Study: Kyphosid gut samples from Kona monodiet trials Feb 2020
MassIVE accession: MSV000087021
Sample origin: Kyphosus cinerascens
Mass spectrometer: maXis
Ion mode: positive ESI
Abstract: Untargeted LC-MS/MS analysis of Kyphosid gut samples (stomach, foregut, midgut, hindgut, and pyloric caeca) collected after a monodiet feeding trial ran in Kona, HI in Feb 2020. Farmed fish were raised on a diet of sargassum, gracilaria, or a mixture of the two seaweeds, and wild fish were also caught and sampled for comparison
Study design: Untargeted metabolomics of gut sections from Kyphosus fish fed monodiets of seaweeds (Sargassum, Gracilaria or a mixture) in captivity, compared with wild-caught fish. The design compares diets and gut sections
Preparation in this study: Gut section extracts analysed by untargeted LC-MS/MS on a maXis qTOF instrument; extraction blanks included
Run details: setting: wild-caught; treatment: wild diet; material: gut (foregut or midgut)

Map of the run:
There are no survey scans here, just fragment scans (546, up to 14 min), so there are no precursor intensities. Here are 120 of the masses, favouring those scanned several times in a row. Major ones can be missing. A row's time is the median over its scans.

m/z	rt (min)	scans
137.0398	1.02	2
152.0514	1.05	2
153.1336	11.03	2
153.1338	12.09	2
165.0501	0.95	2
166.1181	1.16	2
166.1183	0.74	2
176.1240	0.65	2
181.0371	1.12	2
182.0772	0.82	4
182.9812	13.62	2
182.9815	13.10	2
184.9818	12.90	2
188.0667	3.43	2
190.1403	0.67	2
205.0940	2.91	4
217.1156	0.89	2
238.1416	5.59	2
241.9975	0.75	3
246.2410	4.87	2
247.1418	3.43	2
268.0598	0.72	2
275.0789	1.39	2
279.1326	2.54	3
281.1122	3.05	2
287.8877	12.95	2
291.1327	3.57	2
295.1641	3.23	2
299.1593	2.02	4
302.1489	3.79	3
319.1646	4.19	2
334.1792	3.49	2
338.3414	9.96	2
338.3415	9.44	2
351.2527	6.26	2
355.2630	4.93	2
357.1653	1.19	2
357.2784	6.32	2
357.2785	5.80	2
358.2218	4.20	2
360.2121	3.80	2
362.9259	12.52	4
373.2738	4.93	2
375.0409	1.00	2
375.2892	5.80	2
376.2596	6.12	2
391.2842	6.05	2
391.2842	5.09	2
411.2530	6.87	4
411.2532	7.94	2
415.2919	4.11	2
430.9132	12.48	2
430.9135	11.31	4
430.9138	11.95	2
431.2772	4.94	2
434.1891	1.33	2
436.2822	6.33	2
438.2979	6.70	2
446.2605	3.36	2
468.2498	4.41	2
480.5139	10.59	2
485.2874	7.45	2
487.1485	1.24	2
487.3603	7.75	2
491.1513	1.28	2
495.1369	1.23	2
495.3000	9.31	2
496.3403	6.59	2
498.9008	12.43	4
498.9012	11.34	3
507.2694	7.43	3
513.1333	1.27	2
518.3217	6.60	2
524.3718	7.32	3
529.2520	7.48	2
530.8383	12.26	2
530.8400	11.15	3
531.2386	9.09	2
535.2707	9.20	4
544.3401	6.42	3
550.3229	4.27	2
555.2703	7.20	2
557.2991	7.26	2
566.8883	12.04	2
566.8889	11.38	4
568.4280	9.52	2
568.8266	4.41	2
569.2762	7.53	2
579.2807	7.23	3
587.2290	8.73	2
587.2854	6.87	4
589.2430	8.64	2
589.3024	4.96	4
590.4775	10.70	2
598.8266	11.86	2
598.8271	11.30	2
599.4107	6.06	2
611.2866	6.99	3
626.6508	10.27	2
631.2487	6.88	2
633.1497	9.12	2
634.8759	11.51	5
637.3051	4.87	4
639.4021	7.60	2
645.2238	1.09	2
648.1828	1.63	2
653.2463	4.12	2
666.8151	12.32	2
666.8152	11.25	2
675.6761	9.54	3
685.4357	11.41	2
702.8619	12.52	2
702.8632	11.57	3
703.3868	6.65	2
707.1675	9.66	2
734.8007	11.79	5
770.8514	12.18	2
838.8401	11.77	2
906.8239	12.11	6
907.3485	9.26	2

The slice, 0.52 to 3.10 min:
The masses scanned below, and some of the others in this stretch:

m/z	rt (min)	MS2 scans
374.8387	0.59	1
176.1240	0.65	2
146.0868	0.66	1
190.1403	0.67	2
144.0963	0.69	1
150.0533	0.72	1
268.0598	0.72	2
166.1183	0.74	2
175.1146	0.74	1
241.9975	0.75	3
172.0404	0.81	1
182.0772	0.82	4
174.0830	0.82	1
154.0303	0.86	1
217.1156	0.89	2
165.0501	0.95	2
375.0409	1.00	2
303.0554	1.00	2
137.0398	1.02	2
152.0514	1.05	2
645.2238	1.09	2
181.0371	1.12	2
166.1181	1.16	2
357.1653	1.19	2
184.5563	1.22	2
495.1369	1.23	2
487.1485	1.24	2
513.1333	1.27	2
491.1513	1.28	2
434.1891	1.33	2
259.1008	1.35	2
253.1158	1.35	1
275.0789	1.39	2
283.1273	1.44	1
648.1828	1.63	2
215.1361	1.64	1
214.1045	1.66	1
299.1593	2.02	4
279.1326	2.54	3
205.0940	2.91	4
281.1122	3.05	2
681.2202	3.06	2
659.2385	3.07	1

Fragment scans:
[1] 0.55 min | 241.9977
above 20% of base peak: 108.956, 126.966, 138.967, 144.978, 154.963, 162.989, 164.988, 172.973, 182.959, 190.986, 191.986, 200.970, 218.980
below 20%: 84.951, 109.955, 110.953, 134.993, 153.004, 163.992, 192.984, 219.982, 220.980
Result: Reads as inorganic or metal-containing ion.

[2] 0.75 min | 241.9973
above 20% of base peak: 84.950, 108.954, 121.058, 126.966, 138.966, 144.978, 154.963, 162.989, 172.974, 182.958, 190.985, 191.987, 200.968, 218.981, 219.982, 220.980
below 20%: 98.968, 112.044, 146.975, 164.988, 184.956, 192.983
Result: Reads as inorganic or metal-containing ion.

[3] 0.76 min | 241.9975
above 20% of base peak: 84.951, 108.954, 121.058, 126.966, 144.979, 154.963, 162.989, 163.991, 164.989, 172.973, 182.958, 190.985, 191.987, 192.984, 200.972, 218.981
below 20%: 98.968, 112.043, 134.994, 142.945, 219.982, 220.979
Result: Reads as inorganic or metal-containing ion.

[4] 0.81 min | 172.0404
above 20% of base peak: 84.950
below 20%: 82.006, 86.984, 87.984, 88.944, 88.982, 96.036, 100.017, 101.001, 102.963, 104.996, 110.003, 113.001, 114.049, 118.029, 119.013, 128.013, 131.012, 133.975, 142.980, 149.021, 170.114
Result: The ion is C5H11NNaO2S+. Another ion of the same compound would help confirm this. Much of the strong signal is not assigned to this ion.

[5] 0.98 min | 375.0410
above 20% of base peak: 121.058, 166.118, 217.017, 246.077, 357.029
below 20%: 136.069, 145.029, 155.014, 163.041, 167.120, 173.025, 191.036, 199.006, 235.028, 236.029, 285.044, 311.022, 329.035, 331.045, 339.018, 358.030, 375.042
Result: Precursor loses H2O to 357.029, CH2O2 to 329.035. Formula: undetermined. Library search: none.

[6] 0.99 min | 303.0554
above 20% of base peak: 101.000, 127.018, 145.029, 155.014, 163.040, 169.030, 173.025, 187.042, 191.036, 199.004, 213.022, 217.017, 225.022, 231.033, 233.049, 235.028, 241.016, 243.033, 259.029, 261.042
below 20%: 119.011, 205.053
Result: Reads as metal adduct ion.

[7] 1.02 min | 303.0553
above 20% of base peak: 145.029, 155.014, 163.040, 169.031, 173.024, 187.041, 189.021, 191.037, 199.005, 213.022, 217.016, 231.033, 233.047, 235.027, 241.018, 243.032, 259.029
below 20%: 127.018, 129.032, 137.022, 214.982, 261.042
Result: Reads as metal adduct ion.

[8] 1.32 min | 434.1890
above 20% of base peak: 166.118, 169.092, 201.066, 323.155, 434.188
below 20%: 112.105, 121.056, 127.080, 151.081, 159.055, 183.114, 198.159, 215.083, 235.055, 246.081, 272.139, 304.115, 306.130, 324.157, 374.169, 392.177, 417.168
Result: Likely formula C17H31N5O4S2 ([M+H]+, ion C17H32N5O4S2+). This scan alone may not settle the call.
Annotated peaks:
- 159.055 C9H7N2O+
- 183.114 C9H15N2O2+
- 215.083 C12H11N2O2+
- 235.055 C11H11N2O2S+
- 246.081 C10H16NO4S+
- 304.115 C12H22N3O2S2+
- 306.130 C12H24N3O2S2+
- 323.155 C15H23N4O2S+
- 374.169 C15H28N5O2S2+
- 392.177 C15H30N5O3S2+
- 434.188 C17H32N5O4S2+ precursor

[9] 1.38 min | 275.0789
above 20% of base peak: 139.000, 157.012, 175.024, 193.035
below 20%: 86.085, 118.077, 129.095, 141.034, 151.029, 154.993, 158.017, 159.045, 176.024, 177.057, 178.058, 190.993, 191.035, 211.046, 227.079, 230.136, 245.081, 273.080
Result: Reads as metal adduct ion.

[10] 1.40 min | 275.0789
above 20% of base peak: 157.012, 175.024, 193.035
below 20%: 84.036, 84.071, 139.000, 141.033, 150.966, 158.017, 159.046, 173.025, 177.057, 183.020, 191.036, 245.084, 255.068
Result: Reads as metal adduct ion.

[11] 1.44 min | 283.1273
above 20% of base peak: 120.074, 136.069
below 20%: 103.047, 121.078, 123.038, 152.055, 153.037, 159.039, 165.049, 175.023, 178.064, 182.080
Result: Best ion formula, uncertain: C13H19N2O5+. This scan alone may not settle the call. Much of the strong signal is not assigned to this ion.

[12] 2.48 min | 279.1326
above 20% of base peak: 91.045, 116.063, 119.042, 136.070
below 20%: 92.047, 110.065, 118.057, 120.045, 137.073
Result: Best ion formula, uncertain: C14H19N2O4+. This scan alone may not settle the call. Much of the strong signal is not assigned to this ion.

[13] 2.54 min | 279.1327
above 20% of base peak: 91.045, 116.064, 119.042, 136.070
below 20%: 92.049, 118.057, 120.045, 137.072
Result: Best ion formula, uncertain: C14H19N2O4+. This scan alone may not settle the call. Much of the strong signal is not assigned to this ion.

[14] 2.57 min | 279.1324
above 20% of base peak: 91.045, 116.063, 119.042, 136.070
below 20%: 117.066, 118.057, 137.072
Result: Best ion formula, uncertain: C14H19N2O4+. This scan alone may not settle the call. Much of the strong signal is not assigned to this ion.

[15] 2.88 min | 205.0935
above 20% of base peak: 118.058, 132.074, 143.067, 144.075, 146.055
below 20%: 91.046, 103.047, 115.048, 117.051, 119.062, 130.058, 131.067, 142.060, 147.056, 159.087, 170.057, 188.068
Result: Precursor loses NH3 to 188.068, H2O + NH3 to 170.057, CH2O2 to 159.087. Fragments with one fitting formula: 142.060 C5H8N3O2+. Formula: undetermined. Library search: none.

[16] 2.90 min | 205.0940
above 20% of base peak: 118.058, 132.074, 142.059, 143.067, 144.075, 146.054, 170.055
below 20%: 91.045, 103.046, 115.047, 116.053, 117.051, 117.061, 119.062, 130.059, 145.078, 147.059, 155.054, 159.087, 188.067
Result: Precursor loses NH3 to 188.067. Formula: undetermined. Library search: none.

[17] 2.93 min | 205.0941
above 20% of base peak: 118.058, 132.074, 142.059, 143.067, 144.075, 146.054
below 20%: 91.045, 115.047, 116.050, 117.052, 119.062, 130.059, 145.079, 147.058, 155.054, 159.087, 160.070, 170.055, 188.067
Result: Precursor loses NH3 to 188.067. Formula: undetermined. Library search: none.

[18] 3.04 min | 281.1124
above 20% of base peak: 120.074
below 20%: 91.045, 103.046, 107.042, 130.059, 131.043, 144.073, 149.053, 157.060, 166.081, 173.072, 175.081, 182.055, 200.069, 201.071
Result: The ion is C13H17N2O5+. This scan alone may not settle the call. Much of the strong signal is not assigned to this ion.

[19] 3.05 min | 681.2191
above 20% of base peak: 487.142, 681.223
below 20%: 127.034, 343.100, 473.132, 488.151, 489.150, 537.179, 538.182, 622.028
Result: Best ion formula, uncertain: C26H42NaO19+.
Annotated peaks:
- 343.100 C13H20NaO9+
- 487.142 C19H28NaO13+
- 488.151 C19H29NaO13+•
- 681.223 C26H42NaO19+ precursor

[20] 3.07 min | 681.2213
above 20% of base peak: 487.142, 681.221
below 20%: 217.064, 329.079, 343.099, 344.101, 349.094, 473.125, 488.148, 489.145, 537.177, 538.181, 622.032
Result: Best ion formula, uncertain: C26H42NaO19+.
Annotated peaks:
- 343.099 C13H20NaO9+
- 349.094 C17H17O8+
- 473.125 C18H26NaO13+
- 487.142 C19H28NaO13+
- 537.177 C20H34NaO15+
- 681.221 C26H42NaO19+ precursor

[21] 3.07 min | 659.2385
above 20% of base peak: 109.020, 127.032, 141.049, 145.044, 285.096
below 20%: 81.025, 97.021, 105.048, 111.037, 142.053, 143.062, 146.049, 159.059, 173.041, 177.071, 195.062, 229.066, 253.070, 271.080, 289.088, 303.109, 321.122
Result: Best ion formula, uncertain: C26H43O19+. Another ion of the same compound would help confirm this. Much of the strong signal is not assigned to this ion.

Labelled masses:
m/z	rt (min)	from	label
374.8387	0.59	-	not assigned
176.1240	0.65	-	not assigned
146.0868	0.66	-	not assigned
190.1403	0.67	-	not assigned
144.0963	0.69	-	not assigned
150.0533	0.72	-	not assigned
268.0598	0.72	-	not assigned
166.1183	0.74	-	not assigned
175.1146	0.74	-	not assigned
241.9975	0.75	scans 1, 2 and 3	probably an inorganic or metal-containing ion
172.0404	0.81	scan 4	probably C5H11NNaO2S+ (the spectrum may be mixed)
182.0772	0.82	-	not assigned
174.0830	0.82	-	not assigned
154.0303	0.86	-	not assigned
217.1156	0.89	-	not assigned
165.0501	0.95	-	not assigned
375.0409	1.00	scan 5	not assigned
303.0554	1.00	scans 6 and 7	probably a metal adduct ion
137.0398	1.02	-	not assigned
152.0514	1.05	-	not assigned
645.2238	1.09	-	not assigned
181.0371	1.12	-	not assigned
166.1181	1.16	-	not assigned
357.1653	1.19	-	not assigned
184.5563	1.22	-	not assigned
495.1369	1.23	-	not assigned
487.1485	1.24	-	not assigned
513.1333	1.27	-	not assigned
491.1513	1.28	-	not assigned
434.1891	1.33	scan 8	probably C17H31N5O4S2 [M+H]+
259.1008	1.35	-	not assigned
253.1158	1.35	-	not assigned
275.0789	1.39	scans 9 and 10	probably a metal adduct ion
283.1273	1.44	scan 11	tentatively C13H19N2O5+ (the spectrum may be mixed)
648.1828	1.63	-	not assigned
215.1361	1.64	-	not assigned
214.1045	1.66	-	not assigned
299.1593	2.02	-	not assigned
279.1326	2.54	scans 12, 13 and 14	tentatively C14H19N2O4+ (the spectrum may be mixed)
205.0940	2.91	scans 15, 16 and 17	not assigned
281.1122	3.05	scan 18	probably C13H17N2O5+ (the spectrum may be mixed)
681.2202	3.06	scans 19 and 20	tentatively C26H42NaO19+
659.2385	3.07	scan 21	tentatively C26H43O19+ (the spectrum may be mixed)